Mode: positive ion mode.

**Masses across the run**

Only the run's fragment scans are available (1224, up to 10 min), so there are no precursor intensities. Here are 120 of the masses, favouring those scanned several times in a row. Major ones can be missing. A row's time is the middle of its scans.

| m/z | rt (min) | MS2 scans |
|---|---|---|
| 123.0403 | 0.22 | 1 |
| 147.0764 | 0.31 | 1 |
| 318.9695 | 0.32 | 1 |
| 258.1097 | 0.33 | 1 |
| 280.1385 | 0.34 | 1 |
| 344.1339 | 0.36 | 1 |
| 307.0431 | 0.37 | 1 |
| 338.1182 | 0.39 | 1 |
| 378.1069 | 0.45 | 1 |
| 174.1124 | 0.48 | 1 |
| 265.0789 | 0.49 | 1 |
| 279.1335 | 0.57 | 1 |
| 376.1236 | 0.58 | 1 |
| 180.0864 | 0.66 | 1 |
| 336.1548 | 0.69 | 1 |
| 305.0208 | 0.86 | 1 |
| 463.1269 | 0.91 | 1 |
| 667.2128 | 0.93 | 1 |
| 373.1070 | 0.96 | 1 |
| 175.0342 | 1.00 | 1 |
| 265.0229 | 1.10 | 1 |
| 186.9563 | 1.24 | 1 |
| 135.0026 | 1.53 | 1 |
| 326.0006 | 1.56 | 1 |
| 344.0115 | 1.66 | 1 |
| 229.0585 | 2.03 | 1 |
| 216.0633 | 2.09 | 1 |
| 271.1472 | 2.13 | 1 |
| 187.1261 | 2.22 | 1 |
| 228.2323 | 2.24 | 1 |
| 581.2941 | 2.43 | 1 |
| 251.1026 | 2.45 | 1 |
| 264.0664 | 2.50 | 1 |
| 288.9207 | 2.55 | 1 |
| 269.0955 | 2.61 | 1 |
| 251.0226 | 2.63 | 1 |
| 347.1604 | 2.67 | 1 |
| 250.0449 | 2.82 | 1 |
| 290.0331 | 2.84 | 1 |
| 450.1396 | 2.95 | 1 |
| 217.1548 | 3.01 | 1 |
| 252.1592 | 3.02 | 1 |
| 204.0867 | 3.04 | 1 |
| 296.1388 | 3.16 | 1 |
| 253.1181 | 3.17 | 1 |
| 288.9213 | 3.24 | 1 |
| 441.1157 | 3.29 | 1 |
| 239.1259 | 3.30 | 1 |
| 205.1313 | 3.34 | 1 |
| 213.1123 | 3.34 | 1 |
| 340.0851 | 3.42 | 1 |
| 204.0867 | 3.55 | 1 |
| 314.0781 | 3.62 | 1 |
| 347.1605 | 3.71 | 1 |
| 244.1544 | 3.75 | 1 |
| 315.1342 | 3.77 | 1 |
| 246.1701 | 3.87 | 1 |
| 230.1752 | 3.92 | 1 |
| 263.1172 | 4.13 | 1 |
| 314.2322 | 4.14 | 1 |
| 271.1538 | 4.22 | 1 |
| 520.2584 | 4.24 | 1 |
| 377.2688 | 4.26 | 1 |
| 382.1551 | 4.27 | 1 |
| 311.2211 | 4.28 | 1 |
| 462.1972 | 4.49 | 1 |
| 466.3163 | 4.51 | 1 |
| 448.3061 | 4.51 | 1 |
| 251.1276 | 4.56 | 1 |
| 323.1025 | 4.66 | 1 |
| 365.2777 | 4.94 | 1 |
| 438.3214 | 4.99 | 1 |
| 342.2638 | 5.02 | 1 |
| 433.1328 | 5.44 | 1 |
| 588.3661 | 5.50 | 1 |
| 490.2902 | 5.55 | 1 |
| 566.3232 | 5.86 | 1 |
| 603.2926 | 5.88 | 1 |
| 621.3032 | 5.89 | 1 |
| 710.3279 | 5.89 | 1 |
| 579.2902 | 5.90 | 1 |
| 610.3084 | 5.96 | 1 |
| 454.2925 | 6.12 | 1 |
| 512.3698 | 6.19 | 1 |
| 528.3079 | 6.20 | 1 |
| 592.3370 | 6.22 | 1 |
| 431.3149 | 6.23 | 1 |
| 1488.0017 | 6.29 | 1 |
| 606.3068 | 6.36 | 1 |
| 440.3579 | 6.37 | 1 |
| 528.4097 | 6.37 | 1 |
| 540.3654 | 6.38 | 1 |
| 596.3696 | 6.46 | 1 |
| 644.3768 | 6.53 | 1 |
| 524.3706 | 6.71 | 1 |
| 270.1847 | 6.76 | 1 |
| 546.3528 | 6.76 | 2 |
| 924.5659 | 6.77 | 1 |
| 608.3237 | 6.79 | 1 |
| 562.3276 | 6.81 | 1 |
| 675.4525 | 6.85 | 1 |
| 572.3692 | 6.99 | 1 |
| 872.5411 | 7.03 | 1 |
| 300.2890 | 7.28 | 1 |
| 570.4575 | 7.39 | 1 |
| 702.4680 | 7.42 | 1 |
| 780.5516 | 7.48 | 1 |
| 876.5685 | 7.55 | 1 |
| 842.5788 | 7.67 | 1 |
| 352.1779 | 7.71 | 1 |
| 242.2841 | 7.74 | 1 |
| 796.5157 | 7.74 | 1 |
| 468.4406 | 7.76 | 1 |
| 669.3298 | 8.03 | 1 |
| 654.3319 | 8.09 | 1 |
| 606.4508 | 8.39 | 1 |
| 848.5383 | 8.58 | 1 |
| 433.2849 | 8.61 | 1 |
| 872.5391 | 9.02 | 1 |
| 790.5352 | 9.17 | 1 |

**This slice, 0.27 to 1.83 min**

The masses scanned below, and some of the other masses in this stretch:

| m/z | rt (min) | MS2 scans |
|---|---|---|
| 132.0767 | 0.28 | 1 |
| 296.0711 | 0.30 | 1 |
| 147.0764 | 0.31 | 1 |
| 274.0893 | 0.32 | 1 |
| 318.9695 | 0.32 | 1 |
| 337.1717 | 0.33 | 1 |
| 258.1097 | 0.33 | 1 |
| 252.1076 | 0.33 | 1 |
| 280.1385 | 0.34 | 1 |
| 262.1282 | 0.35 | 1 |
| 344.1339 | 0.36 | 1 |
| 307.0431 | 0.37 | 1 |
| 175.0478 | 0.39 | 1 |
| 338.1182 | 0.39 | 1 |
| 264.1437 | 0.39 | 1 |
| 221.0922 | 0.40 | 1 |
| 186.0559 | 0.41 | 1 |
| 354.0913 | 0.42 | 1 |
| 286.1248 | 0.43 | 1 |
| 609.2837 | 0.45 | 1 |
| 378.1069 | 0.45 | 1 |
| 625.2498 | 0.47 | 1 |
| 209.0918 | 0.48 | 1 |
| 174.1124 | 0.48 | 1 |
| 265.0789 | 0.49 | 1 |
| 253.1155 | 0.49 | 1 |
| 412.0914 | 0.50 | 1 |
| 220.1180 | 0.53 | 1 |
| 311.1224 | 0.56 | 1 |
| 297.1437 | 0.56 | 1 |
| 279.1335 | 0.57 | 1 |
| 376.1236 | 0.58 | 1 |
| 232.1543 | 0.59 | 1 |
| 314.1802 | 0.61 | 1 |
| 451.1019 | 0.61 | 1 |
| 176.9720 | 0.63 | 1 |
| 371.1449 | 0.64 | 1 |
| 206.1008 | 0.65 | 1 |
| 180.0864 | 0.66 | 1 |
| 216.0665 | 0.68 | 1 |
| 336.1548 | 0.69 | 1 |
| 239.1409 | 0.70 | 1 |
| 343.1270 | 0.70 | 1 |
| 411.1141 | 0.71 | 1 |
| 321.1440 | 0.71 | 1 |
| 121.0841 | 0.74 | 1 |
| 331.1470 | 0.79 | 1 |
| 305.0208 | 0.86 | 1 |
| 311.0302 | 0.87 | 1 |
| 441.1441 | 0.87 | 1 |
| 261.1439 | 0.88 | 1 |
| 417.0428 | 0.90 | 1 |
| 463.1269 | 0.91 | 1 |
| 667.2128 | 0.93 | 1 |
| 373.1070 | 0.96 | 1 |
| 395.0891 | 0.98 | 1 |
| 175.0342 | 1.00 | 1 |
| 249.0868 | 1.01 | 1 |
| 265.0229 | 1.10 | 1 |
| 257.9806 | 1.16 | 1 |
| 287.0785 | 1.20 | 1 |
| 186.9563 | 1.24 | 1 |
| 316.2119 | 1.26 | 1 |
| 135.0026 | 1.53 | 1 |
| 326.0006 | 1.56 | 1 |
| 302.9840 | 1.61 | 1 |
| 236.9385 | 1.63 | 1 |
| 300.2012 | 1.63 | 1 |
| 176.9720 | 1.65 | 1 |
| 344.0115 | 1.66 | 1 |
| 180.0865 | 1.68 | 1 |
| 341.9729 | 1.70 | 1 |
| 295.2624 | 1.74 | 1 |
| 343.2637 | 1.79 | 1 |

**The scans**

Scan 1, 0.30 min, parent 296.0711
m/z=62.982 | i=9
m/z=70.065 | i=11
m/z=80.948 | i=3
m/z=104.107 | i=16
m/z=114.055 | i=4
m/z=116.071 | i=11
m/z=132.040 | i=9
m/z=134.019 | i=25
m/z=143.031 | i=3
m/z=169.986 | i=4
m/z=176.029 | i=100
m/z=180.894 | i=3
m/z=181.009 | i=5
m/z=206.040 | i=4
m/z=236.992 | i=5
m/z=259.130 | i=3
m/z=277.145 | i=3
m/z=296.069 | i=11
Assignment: Losses from the precursor: C6H10O5 to 134.019. Small ions: 116.071 C5H10NO2+, 70.065 C4H8N+. Formula candidates: C10H19NO5PS+, score 0.10.

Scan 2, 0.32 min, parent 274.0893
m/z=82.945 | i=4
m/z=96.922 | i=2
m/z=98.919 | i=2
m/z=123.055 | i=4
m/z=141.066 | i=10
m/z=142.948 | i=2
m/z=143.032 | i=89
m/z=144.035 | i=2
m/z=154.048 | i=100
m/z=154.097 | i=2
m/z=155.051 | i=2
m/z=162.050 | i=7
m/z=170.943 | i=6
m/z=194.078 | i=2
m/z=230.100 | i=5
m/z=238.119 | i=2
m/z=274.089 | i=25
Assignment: Likely CC(NC(C=O)C(O)C(O)C(O)CO)C(=O)O (C9H17NO7, [M+Na]+). Confidence 0.73.
Possible structures for C9H17NO7 [M+Na]+ (probability):
  73% CC(NC(C=O)C(O)C(O)C(O)CO)C(=O)O
  3% CC(NC1C(O)OC(CO)C(O)C1O)C(=O)O (in silico)
  24% none of these
Assigned peaks:
  274.089 precursor
  230.100 C8H17NNaO5+ loss of CO2
  154.048 C5H9NNaO3+
  143.032 C4H8NaO4+

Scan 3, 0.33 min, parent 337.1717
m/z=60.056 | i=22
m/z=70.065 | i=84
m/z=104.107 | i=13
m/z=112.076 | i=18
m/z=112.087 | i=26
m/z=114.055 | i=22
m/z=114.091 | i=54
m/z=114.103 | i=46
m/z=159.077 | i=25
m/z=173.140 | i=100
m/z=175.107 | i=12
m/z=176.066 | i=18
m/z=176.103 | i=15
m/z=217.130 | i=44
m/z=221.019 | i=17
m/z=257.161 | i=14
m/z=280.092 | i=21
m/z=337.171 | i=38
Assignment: Ion formula probably C12H25N4O7+. Confidence 0.66.
Assigned peaks:
  337.171 precursor
  257.161 C11H21N4O3+ loss of CH4O4
  217.130 C8H17N4O3+
  176.103 C6H14N3O3+
  176.066 C5H10N3O4+
  173.140 C7H17N4O+
  159.077 C6H11N2O3+
  114.103 C5H12N3+
  114.091 C6H12NO+
  114.055 C5H8NO2+
  112.087 C5H10N3+
  112.076 C6H10NO+
  104.107 C5H14NO+
  70.065 C4H8N+

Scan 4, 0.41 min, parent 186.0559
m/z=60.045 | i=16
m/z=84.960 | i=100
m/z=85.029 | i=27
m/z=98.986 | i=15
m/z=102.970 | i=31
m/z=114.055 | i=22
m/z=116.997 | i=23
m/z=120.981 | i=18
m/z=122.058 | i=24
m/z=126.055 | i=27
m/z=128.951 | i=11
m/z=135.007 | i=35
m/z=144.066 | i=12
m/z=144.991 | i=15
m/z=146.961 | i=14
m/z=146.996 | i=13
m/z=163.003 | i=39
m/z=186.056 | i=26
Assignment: Probably not a sample metabolite as such: calcium adduct ion, CaC7H14O3+. Confidence 0.54.

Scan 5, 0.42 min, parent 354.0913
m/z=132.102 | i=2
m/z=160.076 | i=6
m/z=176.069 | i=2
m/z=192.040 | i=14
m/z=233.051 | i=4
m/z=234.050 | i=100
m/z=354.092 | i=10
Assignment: Formula candidates: C15H17FN3O4S+, score 0.86; C18H16N3O3S+, score 0.11. Top candidate: [M+H]+ of C15H16FN3O4S.

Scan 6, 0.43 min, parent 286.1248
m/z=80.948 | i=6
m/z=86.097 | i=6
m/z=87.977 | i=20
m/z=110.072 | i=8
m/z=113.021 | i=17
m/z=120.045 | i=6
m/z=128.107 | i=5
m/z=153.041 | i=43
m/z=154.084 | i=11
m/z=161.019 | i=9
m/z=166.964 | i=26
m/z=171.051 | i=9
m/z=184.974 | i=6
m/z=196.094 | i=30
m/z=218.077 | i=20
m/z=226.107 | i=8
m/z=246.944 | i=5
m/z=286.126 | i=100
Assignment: Small ions: 128.107 C7H14NO+, 86.097 C5H12N+.

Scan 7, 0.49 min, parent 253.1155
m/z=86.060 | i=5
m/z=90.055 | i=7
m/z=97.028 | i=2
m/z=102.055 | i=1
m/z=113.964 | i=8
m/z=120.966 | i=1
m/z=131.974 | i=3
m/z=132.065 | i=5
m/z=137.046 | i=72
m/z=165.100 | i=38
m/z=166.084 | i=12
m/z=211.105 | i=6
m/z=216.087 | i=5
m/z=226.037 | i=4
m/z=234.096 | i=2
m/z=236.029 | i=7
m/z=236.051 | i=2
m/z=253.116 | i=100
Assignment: Likely N,N'-Diacetyl-lysine, CC(=O)NCCCCC(NC(C)=O)C(=O)O (C10H18N2O4, [M+Na]+). Confidence 0.76. Class: Carboxylic acids and derivatives.
Possible structures for C10H18N2O4 [M+Na]+ (probability):
  76% N,N'-Diacetyl-lysine, CC(=O)NCCCCC(NC(C)=O)C(=O)O
  24% none of these
Assigned peaks:
  253.116 precursor
  211.105 C8H16N2NaO3+ loss of C2H2O
  166.084 C7H13NNaO2+ loss of C3H5NO2
  165.100 C7H14N2NaO+ loss of C3H4O3
  132.065 C5H10NO3+
  90.055 C3H8NO2+
  86.060 C4H8NO+

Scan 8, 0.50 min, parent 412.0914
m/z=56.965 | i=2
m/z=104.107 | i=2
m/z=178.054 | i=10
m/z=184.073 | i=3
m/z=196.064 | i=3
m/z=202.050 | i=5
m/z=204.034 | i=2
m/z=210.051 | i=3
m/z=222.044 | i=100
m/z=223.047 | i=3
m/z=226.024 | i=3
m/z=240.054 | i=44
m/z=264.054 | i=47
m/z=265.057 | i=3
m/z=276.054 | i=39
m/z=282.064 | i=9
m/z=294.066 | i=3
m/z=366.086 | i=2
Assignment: Formula candidates: C21H15N3NaO5+, score 0.11; C17H19ClN3O7+, score 0.11.

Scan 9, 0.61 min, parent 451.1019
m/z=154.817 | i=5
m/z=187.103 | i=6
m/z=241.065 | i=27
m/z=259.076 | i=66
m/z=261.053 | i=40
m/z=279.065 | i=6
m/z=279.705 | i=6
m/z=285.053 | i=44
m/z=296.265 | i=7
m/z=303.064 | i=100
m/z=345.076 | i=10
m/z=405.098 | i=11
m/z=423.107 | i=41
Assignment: Losses from the precursor: CO to 423.107. Formula candidates: C16H23N2O11S+, score 0.31.

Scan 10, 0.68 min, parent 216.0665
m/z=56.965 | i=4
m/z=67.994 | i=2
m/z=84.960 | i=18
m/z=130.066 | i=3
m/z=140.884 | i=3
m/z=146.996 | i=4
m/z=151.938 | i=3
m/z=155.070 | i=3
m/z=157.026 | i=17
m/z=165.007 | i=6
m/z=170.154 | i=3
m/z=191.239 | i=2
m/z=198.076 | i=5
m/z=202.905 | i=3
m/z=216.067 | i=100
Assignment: Ion formula probably C9H11FNO4+.

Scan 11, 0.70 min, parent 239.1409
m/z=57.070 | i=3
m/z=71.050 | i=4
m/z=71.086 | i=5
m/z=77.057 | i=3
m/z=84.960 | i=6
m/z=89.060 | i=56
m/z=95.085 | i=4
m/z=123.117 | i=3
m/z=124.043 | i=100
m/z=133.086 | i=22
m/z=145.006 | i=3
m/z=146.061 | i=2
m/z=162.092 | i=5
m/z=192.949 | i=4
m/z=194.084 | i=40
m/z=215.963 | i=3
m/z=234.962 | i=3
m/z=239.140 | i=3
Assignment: Losses from the precursor: C2H7N to 194.084. Small ions: 89.060 C4H9O2+, 71.086 C5H11+.

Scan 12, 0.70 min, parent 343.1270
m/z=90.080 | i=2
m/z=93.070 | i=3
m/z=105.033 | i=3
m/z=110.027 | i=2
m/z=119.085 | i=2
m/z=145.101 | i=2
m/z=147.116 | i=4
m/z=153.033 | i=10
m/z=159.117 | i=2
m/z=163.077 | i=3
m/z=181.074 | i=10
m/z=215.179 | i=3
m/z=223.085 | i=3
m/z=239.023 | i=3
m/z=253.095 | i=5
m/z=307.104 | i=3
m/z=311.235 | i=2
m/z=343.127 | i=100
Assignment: Ion formula probably C16H20N2NaO5+. This scan alone may not settle the call. Confidence 0.72.
Assigned peaks:
  343.127 precursor
  253.095 C13H14N2NaO2+ loss of C3H6O3
  223.085 C12H12N2NaO+
  181.074 C10H10N2Na+
  159.117 C12H15+
  147.116 C11H15+
  145.101 C11H13+
  119.085 C9H11+
  105.033 C7H5O+
  93.070 C7H9+

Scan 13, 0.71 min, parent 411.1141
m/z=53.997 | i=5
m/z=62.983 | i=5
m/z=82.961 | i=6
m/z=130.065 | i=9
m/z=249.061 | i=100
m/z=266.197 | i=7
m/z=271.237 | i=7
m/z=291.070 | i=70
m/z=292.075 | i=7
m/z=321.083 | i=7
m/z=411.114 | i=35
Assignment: Losses from the precursor: C6H10O5 to 249.061. Formula candidates: C12H25N2NaO10P+, score 0.64. Top candidate: [M+Na]+ of C12H25N2O10P. Under C12H25N2NaO10P+: fragments: 130.065 C9H8N+, 53.997 C2NO+.

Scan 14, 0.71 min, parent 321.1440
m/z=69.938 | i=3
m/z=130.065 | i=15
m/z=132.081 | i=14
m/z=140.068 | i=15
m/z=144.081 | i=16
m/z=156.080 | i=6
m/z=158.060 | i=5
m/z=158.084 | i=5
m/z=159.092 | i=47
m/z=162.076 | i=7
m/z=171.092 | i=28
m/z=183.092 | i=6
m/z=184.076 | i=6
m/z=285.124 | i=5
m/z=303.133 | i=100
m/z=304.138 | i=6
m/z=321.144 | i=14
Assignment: Ion formula probably C16H21N2O5+. This scan alone may not settle the call. Confidence 0.74.
Assigned peaks:
  321.144 precursor
  303.133 C16H19N2O4+ loss of H2O
  285.124 C16H17N2O3+ loss of 2 H2O
  184.076 C12H10NO+
  183.092 C12H11N2+
  171.092 C11H11N2+
  162.076 C6H12NO4+
  159.092 C10H11N2+
  158.060 C10H8NO+
  156.080 C11H10N+
  144.081 C10H10N+
  132.081 C9H10N+
  130.065 C9H8N+

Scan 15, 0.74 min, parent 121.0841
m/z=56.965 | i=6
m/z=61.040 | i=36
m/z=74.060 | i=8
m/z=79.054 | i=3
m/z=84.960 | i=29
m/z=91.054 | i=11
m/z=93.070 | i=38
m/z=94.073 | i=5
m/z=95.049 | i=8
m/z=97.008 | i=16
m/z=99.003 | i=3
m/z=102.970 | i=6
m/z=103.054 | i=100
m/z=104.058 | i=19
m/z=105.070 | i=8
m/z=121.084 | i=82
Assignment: Small ions: 74.060 C3H8NO+.

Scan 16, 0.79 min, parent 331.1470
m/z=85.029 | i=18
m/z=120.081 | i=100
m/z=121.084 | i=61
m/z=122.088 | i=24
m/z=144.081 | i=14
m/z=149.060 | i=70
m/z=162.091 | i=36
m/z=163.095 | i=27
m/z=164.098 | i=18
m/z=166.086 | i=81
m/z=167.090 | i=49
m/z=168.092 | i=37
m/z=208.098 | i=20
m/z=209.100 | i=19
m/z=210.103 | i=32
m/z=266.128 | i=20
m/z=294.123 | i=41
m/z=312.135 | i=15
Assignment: Small ions: 144.081 C10H10N+, 120.081 C8H10N+, 85.029 C4H5O2+. Formula candidates: C18H23N2O2S+, score 0.18.

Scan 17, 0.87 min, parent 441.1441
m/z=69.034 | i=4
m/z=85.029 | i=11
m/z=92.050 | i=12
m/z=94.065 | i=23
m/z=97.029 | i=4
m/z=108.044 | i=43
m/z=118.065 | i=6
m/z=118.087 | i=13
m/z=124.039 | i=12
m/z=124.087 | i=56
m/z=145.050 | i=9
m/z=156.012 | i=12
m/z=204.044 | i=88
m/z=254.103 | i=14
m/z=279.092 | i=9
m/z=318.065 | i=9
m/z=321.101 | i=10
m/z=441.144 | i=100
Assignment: Likely Cc1cc(C)nc(NS(=O)(=O)c2ccc(NC3OC(CO)C(O)C(O)C3O)cc2)n1 (C18H24N4O7S, [M+H]+). Confidence 0.72. Class: Benzene and substituted derivatives.
Possible structures for C18H24N4O7S [M+H]+ (probability):
  72% Cc1cc(C)nc(NS(=O)(=O)c2ccc(NC3OC(CO)C(O)C(O)C3O)cc2)n1
  28% none of these
Assigned peaks:
  441.144 precursor
  318.065 C12H16NO7S+
  254.103 C12H16NO5+
  156.012 C6H6NO2S+
  145.050 C6H9O4+
  124.087 C6H10N3+
  124.039 C6H6NO2+
  118.087 C5H12NO2+
  118.065 C8H8N+
  108.044 C6H6NO+
  97.029 C5H5O2+
  94.065 C6H8N+
  92.050 C6H6N+
  85.029 C4H5O2+
  69.034 C4H5O+

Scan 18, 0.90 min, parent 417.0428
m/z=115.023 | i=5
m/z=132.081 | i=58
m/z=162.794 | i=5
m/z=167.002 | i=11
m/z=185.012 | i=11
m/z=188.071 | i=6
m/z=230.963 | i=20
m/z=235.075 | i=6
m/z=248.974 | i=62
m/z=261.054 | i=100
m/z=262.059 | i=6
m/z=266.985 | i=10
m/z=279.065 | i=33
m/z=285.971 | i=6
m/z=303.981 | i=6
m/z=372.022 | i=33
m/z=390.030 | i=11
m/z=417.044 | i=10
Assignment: Losses from the precursor: CH3NO to 372.022. Small ions: 132.081 C9H10N+.

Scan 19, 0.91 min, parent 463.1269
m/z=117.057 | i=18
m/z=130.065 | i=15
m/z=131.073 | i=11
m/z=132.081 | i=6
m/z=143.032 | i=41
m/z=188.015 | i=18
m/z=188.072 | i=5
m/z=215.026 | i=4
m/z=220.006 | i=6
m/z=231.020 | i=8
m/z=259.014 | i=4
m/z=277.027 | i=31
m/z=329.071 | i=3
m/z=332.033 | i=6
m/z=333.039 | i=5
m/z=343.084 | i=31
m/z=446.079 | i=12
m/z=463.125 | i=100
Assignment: Appears at about the same time as scan 17, and together they fit one molecule, C18H24N4O7S, as [M+H]+ there and [M+Na]+ here. [M+Na]+ of C18H24N4O7S; best candidate, uncertain: Cc1cc(C)nc(NS(=O)(=O)c2ccc(NC3OC(CO)C(O)C(O)C3O)cc2)n1. Confidence 0.58. Class: Benzene and substituted derivatives. Another ion of the same compound would help confirm this.
Assigned peaks:
  463.125 precursor
  277.027 C12H9N2O4S+
  220.006 C10H6NO3S+
  215.026 C9H8N2NaOS+
  143.032 C4H8NaO4+
  132.081 C9H10N+
  131.073 C9H9N+•
  130.065 C9H8N+
  117.057 C8H7N+•

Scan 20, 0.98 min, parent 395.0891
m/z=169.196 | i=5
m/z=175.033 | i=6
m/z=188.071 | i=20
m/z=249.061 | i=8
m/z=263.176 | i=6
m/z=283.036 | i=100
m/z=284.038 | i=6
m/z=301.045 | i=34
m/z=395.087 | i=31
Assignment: Formula candidates: C17H19N2O7S+, score 0.14.

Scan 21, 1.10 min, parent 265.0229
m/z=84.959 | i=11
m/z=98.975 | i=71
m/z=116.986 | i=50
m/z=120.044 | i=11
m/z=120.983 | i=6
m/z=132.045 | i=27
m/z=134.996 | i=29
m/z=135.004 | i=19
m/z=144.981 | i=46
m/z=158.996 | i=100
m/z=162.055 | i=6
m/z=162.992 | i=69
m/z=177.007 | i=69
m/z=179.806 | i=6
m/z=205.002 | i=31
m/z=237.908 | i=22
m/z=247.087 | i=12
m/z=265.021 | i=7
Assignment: Probably not a sample metabolite as such: calcium adduct ion, CaC7H13O8+. Confidence 0.92.

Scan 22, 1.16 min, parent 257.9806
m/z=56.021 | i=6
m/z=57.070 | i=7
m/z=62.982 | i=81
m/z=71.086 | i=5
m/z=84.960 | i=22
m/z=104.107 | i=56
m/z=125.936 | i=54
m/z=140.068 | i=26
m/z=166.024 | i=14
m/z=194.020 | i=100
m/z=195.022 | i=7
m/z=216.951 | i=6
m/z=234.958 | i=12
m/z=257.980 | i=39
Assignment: Small ions: 57.070 C4H9+.

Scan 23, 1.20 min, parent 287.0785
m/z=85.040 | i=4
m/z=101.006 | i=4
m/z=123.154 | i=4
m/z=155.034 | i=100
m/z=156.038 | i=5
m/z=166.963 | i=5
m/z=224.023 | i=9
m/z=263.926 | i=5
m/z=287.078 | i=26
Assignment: Ion formula probably C16H12N2NaO2+. Another ion of the same compound would help confirm this. Confidence 0.88.
Assigned peaks:
  287.078 precursor
  155.034 C8H6NNaO+•

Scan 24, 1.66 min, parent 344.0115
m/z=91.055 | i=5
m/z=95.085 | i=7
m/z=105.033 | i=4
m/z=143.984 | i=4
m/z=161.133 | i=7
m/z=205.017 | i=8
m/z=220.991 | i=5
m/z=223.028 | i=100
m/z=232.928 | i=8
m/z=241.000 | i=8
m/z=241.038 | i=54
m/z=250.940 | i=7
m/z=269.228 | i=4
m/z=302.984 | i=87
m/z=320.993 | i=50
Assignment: Small ions: 95.085 C7H11+.

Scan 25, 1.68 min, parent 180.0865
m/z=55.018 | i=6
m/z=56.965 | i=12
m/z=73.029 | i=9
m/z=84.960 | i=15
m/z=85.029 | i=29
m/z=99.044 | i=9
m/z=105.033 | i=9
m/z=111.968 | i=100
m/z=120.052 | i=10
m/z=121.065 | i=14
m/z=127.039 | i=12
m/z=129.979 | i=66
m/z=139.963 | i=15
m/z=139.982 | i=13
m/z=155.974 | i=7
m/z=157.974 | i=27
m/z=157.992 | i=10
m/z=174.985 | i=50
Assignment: Ion formula probably C6H14NO5+. Some main peaks are unassigned, so the spectrum may be mixed.

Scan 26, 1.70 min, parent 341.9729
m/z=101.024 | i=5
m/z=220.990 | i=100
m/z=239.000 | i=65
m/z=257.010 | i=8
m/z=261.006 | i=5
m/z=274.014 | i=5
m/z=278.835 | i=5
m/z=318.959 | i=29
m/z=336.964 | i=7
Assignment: Formula candidates: C12H8NO7S2+, score 0.18.

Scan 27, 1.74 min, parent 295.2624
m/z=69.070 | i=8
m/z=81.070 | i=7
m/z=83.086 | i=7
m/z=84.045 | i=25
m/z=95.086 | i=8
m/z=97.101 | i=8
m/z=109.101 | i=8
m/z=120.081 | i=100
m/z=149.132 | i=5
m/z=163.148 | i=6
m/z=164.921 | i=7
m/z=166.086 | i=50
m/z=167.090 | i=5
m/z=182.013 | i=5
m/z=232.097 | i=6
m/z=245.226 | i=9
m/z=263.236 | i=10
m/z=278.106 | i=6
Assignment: Losses from the precursor: CH4O to 263.236. Small ions: 163.148 C12H19+, 149.132 C11H17+, 109.101 C8H13+, 97.101 C7H13+, 95.086 C7H11+, 84.045 C4H6NO+, 83.086 C6H11+, 81.070 C6H9+, 69.070 C5H9+.

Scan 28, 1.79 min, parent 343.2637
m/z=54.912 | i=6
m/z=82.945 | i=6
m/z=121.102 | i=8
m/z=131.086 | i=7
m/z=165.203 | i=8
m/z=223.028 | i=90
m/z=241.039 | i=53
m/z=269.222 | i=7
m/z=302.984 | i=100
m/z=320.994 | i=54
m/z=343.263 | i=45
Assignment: Small ions: 131.086 C10H11+, 121.102 C9H13+.

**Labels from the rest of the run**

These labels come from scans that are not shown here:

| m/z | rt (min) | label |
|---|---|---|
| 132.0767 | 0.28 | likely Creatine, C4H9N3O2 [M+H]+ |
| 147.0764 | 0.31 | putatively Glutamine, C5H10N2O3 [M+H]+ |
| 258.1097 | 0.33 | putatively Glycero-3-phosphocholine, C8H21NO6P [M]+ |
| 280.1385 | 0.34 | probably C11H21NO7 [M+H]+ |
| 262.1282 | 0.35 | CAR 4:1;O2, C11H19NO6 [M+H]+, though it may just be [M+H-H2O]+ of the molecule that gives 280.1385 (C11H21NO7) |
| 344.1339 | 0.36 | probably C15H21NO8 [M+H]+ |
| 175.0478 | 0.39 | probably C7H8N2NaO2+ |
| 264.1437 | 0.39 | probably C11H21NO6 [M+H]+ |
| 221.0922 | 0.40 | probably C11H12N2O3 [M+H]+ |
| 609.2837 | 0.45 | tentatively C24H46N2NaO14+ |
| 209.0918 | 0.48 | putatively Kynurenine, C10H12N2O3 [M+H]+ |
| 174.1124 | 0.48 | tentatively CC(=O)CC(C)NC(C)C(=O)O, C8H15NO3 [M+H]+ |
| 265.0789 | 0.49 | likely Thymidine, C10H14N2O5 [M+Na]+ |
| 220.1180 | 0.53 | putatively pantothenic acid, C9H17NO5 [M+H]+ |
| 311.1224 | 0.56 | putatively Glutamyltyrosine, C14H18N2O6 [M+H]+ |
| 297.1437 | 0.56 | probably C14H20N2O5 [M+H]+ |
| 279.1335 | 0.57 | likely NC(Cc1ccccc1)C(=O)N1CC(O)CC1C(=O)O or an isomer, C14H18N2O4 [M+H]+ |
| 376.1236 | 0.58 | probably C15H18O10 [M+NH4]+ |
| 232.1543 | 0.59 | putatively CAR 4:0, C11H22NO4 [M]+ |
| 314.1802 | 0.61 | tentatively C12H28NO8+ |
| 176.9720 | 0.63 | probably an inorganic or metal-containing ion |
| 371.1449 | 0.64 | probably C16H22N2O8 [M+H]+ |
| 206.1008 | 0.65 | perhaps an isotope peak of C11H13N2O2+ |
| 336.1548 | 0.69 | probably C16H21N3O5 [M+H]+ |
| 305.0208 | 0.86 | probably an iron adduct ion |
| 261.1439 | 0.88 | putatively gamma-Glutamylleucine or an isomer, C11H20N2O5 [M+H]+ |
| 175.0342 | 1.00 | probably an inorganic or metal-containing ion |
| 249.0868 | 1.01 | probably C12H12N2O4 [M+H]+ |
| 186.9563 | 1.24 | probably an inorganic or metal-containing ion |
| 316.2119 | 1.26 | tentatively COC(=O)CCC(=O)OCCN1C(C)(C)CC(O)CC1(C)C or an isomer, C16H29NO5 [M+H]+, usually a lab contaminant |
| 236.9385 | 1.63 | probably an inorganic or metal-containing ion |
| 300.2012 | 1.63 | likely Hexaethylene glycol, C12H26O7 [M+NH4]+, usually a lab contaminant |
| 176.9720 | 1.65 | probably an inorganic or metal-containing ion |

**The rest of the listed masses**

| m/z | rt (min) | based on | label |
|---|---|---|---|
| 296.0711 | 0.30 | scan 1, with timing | probably [M+2Na-H]+ of the molecule that gives 274.0893 (likely CC(NC(C=O)C(O)C(O)C(O)CO)C(=O)O) |
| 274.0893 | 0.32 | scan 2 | likely CC(NC(C=O)C(O)C(O)C(O)CO)C(=O)O, C9H17NO7 [M+Na]+ |
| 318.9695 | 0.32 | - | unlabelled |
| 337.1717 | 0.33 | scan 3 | tentatively C12H25N4O7+ |
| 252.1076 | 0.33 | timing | probably [M+H]+ of the molecule that gives 274.0893 (likely CC(NC(C=O)C(O)C(O)C(O)CO)C(=O)O) |
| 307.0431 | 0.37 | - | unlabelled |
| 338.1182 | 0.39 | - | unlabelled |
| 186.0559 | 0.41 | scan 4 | probably a calcium adduct ion |
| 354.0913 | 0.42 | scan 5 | unlabelled |
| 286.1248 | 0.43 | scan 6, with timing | probably [M+Na]+ of the molecule that gives 264.1437 (C11H21NO6) |
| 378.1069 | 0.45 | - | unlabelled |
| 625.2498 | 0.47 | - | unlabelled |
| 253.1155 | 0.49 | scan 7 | likely N,N'-Diacetyl-lysine, C10H18N2O4 [M+Na]+ |
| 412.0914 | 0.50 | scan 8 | unlabelled |
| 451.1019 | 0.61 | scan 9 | unlabelled |
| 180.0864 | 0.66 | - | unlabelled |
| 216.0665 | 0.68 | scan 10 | tentatively C9H11FNO4+ |
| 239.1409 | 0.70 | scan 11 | unlabelled |
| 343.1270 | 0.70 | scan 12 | tentatively C16H20N2NaO5+ |
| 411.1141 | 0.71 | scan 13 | unlabelled |
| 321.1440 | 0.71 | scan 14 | tentatively C16H21N2O5+ |
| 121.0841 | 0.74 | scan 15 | unlabelled |
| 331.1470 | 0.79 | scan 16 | unlabelled |
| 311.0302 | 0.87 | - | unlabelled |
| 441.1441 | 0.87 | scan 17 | likely Cc1cc(C)nc(NS(=O)(=O)c2ccc(NC3OC(CO)C(O)C(O)C3O)cc2)n1, C18H24N4O7S [M+H]+ |
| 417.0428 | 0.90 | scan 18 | unlabelled |
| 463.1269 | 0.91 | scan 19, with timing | probably [M+Na]+ of the molecule that gives 441.1441 (C18H24N4O7S) |
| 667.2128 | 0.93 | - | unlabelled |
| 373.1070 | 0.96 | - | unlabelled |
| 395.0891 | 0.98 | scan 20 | unlabelled |
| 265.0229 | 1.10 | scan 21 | probably a calcium adduct ion |
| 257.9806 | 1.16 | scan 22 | unlabelled |
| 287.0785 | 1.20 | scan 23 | tentatively C16H12N2NaO2+ |
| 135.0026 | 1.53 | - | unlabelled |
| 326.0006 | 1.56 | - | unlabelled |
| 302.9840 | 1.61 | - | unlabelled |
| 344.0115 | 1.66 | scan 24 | unlabelled |
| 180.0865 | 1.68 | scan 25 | tentatively C6H14NO5+ (the spectrum may be mixed) |
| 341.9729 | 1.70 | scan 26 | unlabelled |
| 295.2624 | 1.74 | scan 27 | unlabelled |
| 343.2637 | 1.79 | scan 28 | unlabelled |

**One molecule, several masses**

- At 0.32 min, 3 masses probably come from one molecule, likely CC(NC(C=O)C(O)C(O)C(O)CO)C(=O)O (C9H17NO7): 274.0893 [M+Na]+, 252.1076 [M+H]+ and 296.0711 [M+2Na-H]+.
- At 0.39 min, 2 masses probably come from one molecule, C11H21NO6: 264.1437 [M+H]+ and 286.1248 [M+Na]+.
- At 0.87 min, 2 masses probably come from one molecule, likely Cc1cc(C)nc(NS(=O)(=O)c2ccc(NC3OC(CO)C(O)C(O)C3O)cc2)n1 (C18H24N4O7S): 441.1441 [M+H]+ and 463.1269 [M+Na]+.